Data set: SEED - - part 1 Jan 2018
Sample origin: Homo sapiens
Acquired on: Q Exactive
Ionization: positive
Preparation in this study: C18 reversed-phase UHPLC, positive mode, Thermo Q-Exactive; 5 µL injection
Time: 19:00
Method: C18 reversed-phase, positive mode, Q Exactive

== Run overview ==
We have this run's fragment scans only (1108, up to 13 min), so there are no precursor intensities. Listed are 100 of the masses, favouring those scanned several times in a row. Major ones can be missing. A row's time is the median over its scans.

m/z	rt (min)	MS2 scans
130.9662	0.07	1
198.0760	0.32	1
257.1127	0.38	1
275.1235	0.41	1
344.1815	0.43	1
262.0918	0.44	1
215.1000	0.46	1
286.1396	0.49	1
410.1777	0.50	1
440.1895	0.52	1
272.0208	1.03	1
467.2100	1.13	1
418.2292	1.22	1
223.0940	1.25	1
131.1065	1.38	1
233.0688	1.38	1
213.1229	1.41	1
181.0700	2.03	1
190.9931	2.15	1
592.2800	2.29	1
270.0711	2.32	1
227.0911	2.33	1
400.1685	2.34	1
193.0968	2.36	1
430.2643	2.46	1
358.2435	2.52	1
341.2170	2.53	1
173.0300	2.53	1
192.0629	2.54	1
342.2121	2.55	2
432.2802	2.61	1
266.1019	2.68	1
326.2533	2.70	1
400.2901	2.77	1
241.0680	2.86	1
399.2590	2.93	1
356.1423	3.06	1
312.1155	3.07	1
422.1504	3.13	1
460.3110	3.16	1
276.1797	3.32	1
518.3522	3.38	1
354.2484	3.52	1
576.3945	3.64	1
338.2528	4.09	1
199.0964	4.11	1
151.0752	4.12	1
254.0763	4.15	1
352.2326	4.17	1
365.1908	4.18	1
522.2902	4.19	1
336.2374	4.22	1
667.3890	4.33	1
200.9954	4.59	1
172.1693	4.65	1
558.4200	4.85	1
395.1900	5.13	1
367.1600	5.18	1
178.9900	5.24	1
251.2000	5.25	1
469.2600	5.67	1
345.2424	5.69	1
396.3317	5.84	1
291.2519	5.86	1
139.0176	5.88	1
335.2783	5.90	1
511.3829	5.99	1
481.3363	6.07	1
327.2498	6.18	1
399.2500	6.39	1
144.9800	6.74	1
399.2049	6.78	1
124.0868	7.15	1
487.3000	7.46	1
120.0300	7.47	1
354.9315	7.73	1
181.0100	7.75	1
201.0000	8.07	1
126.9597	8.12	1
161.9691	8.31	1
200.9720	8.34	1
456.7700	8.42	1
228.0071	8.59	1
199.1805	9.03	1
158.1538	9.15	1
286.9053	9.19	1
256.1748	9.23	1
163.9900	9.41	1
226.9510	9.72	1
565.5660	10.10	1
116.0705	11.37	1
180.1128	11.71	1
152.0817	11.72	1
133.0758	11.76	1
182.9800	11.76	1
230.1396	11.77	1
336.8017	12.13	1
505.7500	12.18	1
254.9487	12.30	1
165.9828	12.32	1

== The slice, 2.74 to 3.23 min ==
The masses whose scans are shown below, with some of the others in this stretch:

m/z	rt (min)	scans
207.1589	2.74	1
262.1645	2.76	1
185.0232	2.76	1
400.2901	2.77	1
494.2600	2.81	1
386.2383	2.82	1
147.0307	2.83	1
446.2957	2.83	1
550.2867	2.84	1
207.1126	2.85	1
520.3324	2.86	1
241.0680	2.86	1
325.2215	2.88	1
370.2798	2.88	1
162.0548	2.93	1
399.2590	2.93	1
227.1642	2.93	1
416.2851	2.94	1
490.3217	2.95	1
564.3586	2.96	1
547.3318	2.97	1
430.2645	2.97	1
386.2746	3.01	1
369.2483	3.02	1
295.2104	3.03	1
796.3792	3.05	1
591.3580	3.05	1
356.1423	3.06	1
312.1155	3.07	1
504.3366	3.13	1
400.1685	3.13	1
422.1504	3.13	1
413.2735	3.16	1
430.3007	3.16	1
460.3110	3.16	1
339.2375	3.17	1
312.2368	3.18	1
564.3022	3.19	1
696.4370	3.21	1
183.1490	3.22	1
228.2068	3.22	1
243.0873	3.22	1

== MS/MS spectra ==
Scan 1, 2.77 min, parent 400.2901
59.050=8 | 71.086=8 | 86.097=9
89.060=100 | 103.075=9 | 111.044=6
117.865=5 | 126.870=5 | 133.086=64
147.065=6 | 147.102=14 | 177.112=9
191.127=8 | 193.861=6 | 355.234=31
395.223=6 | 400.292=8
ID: Tentative composition C18H42NO8+.
Peaks: m/z 400.292 precursor; m/z 355.234 C16H35O8+ loss of C2H7N; m/z 191.127 C9H19O4+; m/z 177.112 C8H17O4+; m/z 147.102 C7H15O3+; m/z 147.065 C6H11O4+; m/z 133.086 C6H13O3+; m/z 111.044 C6H7O2+; m/z 103.075 C5H11O2+; m/z 89.060 C4H9O2+; m/z 71.086 C5H11+; m/z 59.050 C3H7O+

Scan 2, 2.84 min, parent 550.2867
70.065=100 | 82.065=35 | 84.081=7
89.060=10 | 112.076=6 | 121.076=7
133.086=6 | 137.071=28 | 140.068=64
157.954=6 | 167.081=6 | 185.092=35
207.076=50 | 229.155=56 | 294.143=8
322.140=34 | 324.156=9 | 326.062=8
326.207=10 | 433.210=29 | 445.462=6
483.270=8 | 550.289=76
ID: Tentative composition C26H40N5O8+. A better scan would help confirm this.
Peaks: m/z 550.289 precursor; m/z 483.270 C24H39N2O8+ loss of C2HN3; m/z 326.207 C16H28N3O4+; m/z 326.062 C12H12N3O8+; m/z 322.140 C15H20N3O5+; m/z 294.143 C14H20N3O4+; m/z 229.155 C11H21N2O3+; m/z 207.076 C10H11N2O3+; m/z 185.092 C8H13N2O3+; m/z 167.081 C8H11N2O2+; m/z 137.071 C7H9N2O+; m/z 133.086 C6H13O3+; m/z 121.076 C7H9N2+; m/z 112.076 C6H10NO+; m/z 89.060 C4H9O2+; m/z 84.081 C5H10N+; m/z 82.065 C5H8N+; m/z 70.065 C4H8N+

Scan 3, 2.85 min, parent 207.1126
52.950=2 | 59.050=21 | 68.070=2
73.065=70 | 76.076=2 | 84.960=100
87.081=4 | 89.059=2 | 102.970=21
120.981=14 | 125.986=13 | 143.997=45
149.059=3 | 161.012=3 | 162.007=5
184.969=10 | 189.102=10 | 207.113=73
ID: Tentative composition C11H15N2O2+. Some main peaks are unassigned, so the spectrum may be mixed.

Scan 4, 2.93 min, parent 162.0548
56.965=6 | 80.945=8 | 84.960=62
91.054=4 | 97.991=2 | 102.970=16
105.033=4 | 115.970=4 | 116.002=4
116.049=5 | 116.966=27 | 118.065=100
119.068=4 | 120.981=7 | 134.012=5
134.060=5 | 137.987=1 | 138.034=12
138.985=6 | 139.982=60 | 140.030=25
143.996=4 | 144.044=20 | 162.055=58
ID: [M+H]+ of C9H7NO2; a weak lead is Indole-3-carboxylic acid, O=C(O)c1c[nH]c2ccccc12 or something close to it. Some main peaks are unassigned, so the spectrum may be mixed.

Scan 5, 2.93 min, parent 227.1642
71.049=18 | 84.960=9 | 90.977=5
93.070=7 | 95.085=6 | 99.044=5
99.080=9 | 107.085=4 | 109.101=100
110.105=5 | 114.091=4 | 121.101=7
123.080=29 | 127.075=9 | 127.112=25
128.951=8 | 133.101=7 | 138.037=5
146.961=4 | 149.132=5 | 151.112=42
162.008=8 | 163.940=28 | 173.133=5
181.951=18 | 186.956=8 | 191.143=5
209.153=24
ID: Composition C13H23O3+; not identified further.
Peaks: m/z 209.153 C13H21O2+ loss of H2O; m/z 191.143 C13H19O+ loss of 2 H2O; m/z 173.133 C13H17+ loss of 3 H2O; m/z 151.112 C10H15O+ loss of C3H8O2; m/z 149.132 C11H17+ loss of C2H6O3; m/z 133.101 C10H13+; m/z 127.112 C8H15O+ loss of C5H8O2; m/z 127.075 C7H11O2+ loss of C6H12O; m/z 123.080 C8H11O+ loss of C5H12O2; m/z 121.101 C9H13+ loss of C4H10O3; m/z 109.101 C8H13+ loss of C5H10O3; m/z 107.085 C8H11+ loss of C5H12O3; m/z 99.080 C6H11O+ loss of C7H12O2; m/z 99.044 C5H7O2+ loss of C8H16O; m/z 95.085 C7H11+ loss of C6H12O3; m/z 93.070 C7H9+ loss of C6H14O3; m/z 71.049 C4H7O+ loss of C9H16O2

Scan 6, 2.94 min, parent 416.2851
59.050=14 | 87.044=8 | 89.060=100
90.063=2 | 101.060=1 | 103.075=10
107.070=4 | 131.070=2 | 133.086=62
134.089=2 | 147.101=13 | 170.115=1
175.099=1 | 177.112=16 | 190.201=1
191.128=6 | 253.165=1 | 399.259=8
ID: C18H42NO9+; most likely C18H38O9 as [M+NH4]+. No structure assigned.
Peaks: m/z 399.259 C18H39O9+ loss of NH3; m/z 191.128 C9H19O4+; m/z 177.112 C8H17O4+; m/z 147.101 C7H15O3+; m/z 133.086 C6H13O3+; m/z 103.075 C5H11O2+; m/z 89.060 C4H9O2+; m/z 87.044 C4H7O2+; m/z 59.050 C3H7O+
Structure candidates for C18H38O9 [M+NH4]+, most likely first: CC(O)COC(C)COCCOCCOCCOCCOCCOCCO (in silico) (0.13); COCCOCCOCCOCCOCCOCCOCCOCCCO (0.05); COCCOCCOCCOCCOCCOCCOCCOCCOC (0.05); CC(CO)OCC(C)OCCOCCOCCOCCOCCOCCO (in silico) (0.03); something else (0.74)

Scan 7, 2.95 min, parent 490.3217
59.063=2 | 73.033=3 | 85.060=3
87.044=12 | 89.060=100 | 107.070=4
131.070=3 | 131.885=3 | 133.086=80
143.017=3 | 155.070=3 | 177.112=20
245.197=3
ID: C21H48NO11+; most likely C21H44O11 as [M+NH4]+. No structure assigned.
Peaks: m/z 177.112 C8H17O4+; m/z 133.086 C6H13O3+; m/z 89.060 C4H9O2+; m/z 87.044 C4H7O2+

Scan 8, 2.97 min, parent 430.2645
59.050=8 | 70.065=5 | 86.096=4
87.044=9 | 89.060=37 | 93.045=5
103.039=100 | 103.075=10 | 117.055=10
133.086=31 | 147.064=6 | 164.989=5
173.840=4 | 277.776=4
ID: Tentatively CCOC(=O)COCCOCCOCCOCCOCCOCCOCCO (C18H36O10, [M+NH4]+).
Peaks: m/z 147.064 C6H11O4+; m/z 133.086 C6H13O3+; m/z 117.055 C5H9O3+; m/z 103.075 C5H11O2+; m/z 103.039 C4H7O3+; m/z 89.060 C4H9O2+; m/z 87.044 C4H7O2+; m/z 59.050 C3H7O+
Structure candidates for C18H36O10 [M+NH4]+, most likely first: CCOC(=O)COCCOCCOCCOCCOCCOCCOCCO (0.66); COC(=O)CCOCCOCCOCCOCCOCCOCCOCCO (0.05); something else (0.29)

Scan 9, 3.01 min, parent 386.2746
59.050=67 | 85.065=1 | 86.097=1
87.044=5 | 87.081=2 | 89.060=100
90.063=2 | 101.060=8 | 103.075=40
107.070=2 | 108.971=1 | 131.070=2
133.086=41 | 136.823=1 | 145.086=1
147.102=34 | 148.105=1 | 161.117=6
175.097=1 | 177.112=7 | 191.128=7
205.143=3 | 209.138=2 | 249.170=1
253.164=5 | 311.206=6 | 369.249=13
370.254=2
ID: C17H40NO8+; most likely C17H36O8 as [M+NH4]+. No structure assigned.
Peaks: m/z 369.249 C17H37O8+ loss of NH3; m/z 311.206 C14H31O7+ loss of C3H9NO; m/z 253.164 C11H25O6+ loss of C6H15NO2; m/z 191.128 C9H19O4+; m/z 177.112 C8H17O4+; m/z 161.117 C8H17O3+; m/z 147.102 C7H15O3+; m/z 133.086 C6H13O3+; m/z 103.075 C5H11O2+; m/z 101.060 C5H9O2+; m/z 89.060 C4H9O2+; m/z 87.044 C4H7O2+; m/z 59.050 C3H7O+

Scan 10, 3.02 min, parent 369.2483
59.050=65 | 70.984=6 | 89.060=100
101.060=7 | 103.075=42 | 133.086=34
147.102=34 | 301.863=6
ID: Appears at about the same time as scan 9, and the two masses fit one molecule, C17H36O8, as [M+NH4]+ there and [M+H]+ here. The ion is then C17H37O8+.
Peaks: m/z 147.102 C7H15O3+; m/z 133.086 C6H13O3+; m/z 103.075 C5H11O2+; m/z 101.060 C5H9O2+; m/z 89.060 C4H9O2+; m/z 59.050 C3H7O+

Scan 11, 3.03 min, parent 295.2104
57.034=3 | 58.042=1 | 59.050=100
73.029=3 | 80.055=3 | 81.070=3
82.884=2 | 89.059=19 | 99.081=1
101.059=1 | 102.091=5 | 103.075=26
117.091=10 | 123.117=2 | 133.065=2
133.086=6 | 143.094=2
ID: C14H31O6+; most likely C14H30O6 as [M+H]+. No structure assigned. Likely class: Organooxygen compounds.
Peaks: m/z 133.086 C6H13O3+ loss of C8H18O3; m/z 117.091 C6H13O2+ loss of C8H18O4; m/z 103.075 C5H11O2+ loss of C9H20O4; m/z 89.059 C4H9O2+; m/z 59.050 C3H7O+
Structure candidates for C14H30O6 [M+H]+, most likely first: COCCOCCCOCCCOCCOCCOC (in silico) (0.08); CC(O)COCC(C)OCCOC(C)COCC(C)O (0.06); CC(O)COC(C)COCCOCC(C)OCC(C)O (0.05); OCCCOCCCOCCCOCCOCCCO (in silico) (0.03); something else (0.78)

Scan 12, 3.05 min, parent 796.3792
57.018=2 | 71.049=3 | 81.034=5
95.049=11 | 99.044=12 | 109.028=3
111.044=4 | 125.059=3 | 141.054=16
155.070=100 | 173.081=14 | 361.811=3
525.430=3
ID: C32H62NO21+; most likely C32H58O21 as [M+NH4]+. No structure assigned.
Peaks: m/z 173.081 C8H13O4+; m/z 155.070 C8H11O3+; m/z 141.054 C7H9O3+; m/z 111.044 C6H7O2+; m/z 99.044 C5H7O2+; m/z 95.049 C6H7O+; m/z 81.034 C5H5O+

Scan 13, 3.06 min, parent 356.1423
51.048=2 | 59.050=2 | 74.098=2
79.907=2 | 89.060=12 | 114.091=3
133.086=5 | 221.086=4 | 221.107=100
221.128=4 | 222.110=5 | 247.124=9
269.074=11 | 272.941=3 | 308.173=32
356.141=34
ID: C19H22N3O2S+; most likely C19H21N3O2S as [M+H]+. No structure assigned.
Peaks: m/z 356.141 precursor; m/z 269.074 C15H13N2OS+ loss of C4H9NO; m/z 247.124 C17H15N2+ loss of C2H7NO2S; m/z 221.128 C12H17N2O2+ loss of C7H5NS; m/z 221.107 C15H13N2+ loss of C4H9NO2S
Structure candidates for C19H21N3O2S [M+H]+, most likely first: O=S1c2ccccc2N=C(N2CCN(CCO)CC2)c2ccccc21 (in silico) (0.22); something else (0.78)

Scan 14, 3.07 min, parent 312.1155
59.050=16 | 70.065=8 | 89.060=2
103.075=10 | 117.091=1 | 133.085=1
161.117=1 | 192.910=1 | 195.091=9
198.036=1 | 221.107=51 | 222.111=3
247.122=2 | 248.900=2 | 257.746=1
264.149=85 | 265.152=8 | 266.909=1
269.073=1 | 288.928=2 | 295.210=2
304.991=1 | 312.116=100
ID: [M+H]+ of C17H17N3OS, probably 6-piperazin-1-ylbenzo[b][1,4]benzothiazepine 11-oxide, O=S1c2ccccc2N=C(N2CCNCC2)c2ccccc21. Likely class: Benzothiazepines.
Peaks: m/z 312.116 precursor; m/z 264.149 C17H18N3+ loss of OS; m/z 221.107 C15H13N2+ loss of C2H5NOS; m/z 195.091 C13H11N2+ loss of C4H7NOS; m/z 70.065 C4H8N+; m/z 59.050 C3H7O+
Structure candidates for C17H17N3OS [M+H]+, most likely first: 6-piperazin-1-ylbenzo[b][1,4]benzothiazepine 11-oxide, O=S1c2ccccc2N=C(N2CCNCC2)c2ccccc21 (0.75); something else (0.25)

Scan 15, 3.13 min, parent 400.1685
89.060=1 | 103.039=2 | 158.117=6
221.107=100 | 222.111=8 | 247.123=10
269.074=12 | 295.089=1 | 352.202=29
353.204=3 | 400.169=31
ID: Quetiapine Sulfoxide, C21H25N3O3S, [M+H]+, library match (level 2). SMILES C1CN(CCOCCO)CCN1C1=Nc2ccccc2[S+]([O-])c2ccccc21 A positional isomer or stereoisomer could give the same spectrum.
Peaks: m/z 400.169 precursor; m/z 352.202 C21H26N3O2+ loss of OS; m/z 295.089 C17H15N2OS+ loss of C4H11NO2; m/z 269.074 C15H13N2OS+ loss of C6H13NO2; m/z 247.123 C17H15N2+ loss of C4H11NO3S; m/z 221.107 C15H13N2+ loss of C6H13NO3S; m/z 158.117 C8H16NO2+

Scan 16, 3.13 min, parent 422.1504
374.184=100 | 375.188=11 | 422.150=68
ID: Elutes with scan 15, and together they fit one molecule, C21H25N3O3S, as [M+H]+ there and [M+Na]+ here. Best structure, with high confidence: Quetiapine Sulfoxide, [O-][S+]1c2ccccc2N=C(N2CCN(CCOCCO)CC2)c2ccccc21 (C21H25N3O3S, [M+Na]+). Likely class: Benzothiazepines. This ion alone may not settle the call.
Peaks: m/z 422.150 precursor; m/z 374.184 C21H25N3NaO2+ loss of OS

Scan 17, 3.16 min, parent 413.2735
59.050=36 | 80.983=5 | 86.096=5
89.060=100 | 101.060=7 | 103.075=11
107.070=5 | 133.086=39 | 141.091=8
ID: C19H41O9+; most likely C19H40O9 as [M+H]+. No structure assigned.
Peaks: m/z 141.091 C8H13O2+; m/z 133.086 C6H13O3+; m/z 107.070 C4H11O3+; m/z 103.075 C5H11O2+; m/z 101.060 C5H9O2+; m/z 89.060 C4H9O2+; m/z 59.050 C3H7O+

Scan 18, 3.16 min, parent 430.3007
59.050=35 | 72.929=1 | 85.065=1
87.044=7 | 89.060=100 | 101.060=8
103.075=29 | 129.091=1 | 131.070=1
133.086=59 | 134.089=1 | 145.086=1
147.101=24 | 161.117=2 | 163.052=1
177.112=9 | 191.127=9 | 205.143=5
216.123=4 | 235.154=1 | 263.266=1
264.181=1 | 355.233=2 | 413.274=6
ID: Comes out with scan 17, and the two masses fit one molecule, C19H40O9, as [M+H]+ there and [M+NH4]+ here. The ion is then C19H44NO9+.
Peaks: m/z 413.274 C19H41O9+ loss of NH3; m/z 216.123 C10H18NO4+; m/z 205.143 C10H21O4+; m/z 191.127 C9H19O4+; m/z 177.112 C8H17O4+; m/z 147.101 C7H15O3+; m/z 133.086 C6H13O3+; m/z 103.075 C5H11O2+; m/z 101.060 C5H9O2+; m/z 89.060 C4H9O2+; m/z 87.044 C4H7O2+; m/z 59.050 C3H7O+

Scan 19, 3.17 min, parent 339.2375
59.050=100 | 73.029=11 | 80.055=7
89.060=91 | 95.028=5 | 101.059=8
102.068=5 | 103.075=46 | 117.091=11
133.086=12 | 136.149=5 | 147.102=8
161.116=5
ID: C16H35O7+; most likely C16H34O7 as [M+H]+. No structure assigned.
Peaks: m/z 147.102 C7H15O3+ loss of C9H20O4; m/z 133.086 C6H13O3+; m/z 117.091 C6H13O2+; m/z 103.075 C5H11O2+; m/z 101.059 C5H9O2+; m/z 89.060 C4H9O2+; m/z 73.029 C3H5O2+; m/z 59.050 C3H7O+

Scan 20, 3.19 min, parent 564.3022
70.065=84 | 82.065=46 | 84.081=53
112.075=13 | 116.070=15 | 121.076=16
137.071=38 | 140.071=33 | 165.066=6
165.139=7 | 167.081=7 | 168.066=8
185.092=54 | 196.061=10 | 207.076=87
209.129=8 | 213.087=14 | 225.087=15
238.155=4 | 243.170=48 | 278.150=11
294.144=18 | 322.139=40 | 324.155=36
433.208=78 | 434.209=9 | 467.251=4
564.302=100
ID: [M+H]+ of C27H41N5O8; a weak lead is CCC(C)C1NC(=O)C2CCCCN2C(=O)C2CCCN2C(=O)CC(C(=O)O)NC(=O)C2CC(CCN2)OC1=O or something close to it.
Peaks: m/z 564.302 precursor; m/z 433.208 C21H29N4O6+ loss of C6H13NO2; m/z 324.155 C15H22N3O5+; m/z 322.139 C15H20N3O5+; m/z 294.144 C14H20N3O4+; m/z 278.150 C14H20N3O3+; m/z 243.170 C12H23N2O3+; m/z 238.155 C12H20N3O2+; m/z 225.087 C10H13N2O4+; m/z 213.087 C9H13N2O4+; m/z 209.129 C11H17N2O2+; m/z 207.076 C10H11N2O3+; m/z 196.061 C9H10NO4+; m/z 185.092 C8H13N2O3+; m/z 168.066 C8H10NO3+; m/z 167.081 C8H11N2O2+; m/z 165.139 C10H17N2+; m/z 165.066 C8H9N2O2+; m/z 140.071 C7H10NO2+; m/z 137.071 C7H9N2O+; m/z 121.076 C7H9N2+; m/z 116.070 C5H10NO2+; m/z 112.075 C6H10NO+; m/z 84.081 C5H10N+; m/z 82.065 C5H8N+; m/z 70.065 C4H8N+
Structure candidates for C27H41N5O8 [M+H]+, most likely first: CCC(C)C1NC(=O)C2CCCCN2C(=O)C2CCCN2C(=O)CC(C(=O)O)NC(=O)C2CC(CCN2)OC1=O (0.23); something else (0.77)

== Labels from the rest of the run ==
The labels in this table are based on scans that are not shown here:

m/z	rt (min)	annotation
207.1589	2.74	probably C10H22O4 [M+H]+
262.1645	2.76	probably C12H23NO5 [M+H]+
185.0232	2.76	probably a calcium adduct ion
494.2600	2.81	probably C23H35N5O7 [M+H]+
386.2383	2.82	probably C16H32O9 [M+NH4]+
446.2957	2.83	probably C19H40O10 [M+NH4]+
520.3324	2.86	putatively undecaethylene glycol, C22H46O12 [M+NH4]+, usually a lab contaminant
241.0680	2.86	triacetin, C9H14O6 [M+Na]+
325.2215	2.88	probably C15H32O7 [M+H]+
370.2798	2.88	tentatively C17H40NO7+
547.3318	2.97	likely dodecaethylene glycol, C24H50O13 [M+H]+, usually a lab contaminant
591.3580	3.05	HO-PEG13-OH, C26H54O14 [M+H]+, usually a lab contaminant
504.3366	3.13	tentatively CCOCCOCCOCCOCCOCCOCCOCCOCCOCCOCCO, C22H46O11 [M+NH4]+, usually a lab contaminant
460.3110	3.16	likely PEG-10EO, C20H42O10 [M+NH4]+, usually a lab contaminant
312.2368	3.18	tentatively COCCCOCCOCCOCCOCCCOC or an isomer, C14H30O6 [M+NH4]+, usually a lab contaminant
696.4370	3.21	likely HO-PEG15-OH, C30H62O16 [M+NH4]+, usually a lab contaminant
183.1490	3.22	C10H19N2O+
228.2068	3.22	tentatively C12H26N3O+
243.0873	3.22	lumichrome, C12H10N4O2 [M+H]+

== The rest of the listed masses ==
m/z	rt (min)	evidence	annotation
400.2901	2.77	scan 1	tentatively C18H42NO8+
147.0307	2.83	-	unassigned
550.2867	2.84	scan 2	tentatively C26H40N5O8+
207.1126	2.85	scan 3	tentatively C11H15N2O2+ (the spectrum may be mixed)
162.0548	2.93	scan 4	tentatively Indole-3-carboxylic acid or an isomer, C9H7NO2 [M+H]+ (the spectrum may be mixed)
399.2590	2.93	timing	probably [M+H]+ of the molecule that gives 416.2851 (C18H38O9), in a PEG-type series, so probably a contaminant
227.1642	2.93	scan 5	C13H23O3+
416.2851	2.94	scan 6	probably C18H38O9 [M+NH4]+, in a PEG-type series, so probably a contaminant
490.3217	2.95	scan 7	probably C21H44O11 [M+NH4]+
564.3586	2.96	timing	probably [M+NH4]+ of the molecule that gives 547.3318 (likely dodecaethylene glycol), usually a lab contaminant
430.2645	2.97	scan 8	tentatively CCOC(=O)COCCOCCOCCOCCOCCOCCOCCO, C18H36O10 [M+NH4]+, usually a lab contaminant
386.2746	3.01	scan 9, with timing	probably [M+NH4]+ of the molecule that gives 369.2483 (C17H36O8)
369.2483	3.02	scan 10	probably C17H36O8 [M+H]+
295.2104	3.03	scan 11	probably C14H30O6 [M+H]+
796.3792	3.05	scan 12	probably C32H58O21 [M+NH4]+
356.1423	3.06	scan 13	probably C19H21N3O2S [M+H]+
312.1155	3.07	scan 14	likely 6-piperazin-1-ylbenzo[b][1,4]benzothiazepine 11-oxide, C17H17N3OS [M+H]+
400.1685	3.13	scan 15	putatively Quetiapine Sulfoxide, C21H25N3O3S [M+H]+
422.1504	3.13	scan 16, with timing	probably [M+Na]+ of the molecule that gives 400.1685 (putatively Quetiapine Sulfoxide)
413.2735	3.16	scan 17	probably C19H40O9 [M+H]+
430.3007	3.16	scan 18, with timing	probably [M+NH4]+ of the molecule that gives 413.2735 (C19H40O9)
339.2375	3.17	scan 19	probably C16H34O7 [M+H]+
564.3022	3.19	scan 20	tentatively CCC(C)C1NC(=O)C2CCCCN2C(=O)C2CCCN2C(=O)CC(C(=O)O)NC(=O)C2CC(CCN2)OC1=O or an isomer, C27H41N5O8 [M+H]+

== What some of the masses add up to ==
- At 2.94 min, 2 masses probably come from one molecule, C18H38O9, in a PEG-type series, so probably a contaminant: 416.2851 [M+NH4]+ and 399.2590 [M+H]+.
- At 2.97 min, 2 masses probably come from one molecule, likely dodecaethylene glycol (C24H50O13), usually a lab contaminant: 547.3318 [M+H]+ and 564.3586 [M+NH4]+.
- At 3.02 min, 2 masses probably come from one molecule, C17H36O8: 369.2483 [M+H]+ and 386.2746 [M+NH4]+.
- At 3.13 min, 2 masses probably come from one molecule, putatively Quetiapine Sulfoxide (C21H25N3O3S): 400.1685 [M+H]+ and 422.1504 [M+Na]+.
- At 3.16 min, 2 masses probably come from one molecule, C19H40O9: 413.2735 [M+H]+ and 430.3007 [M+NH4]+.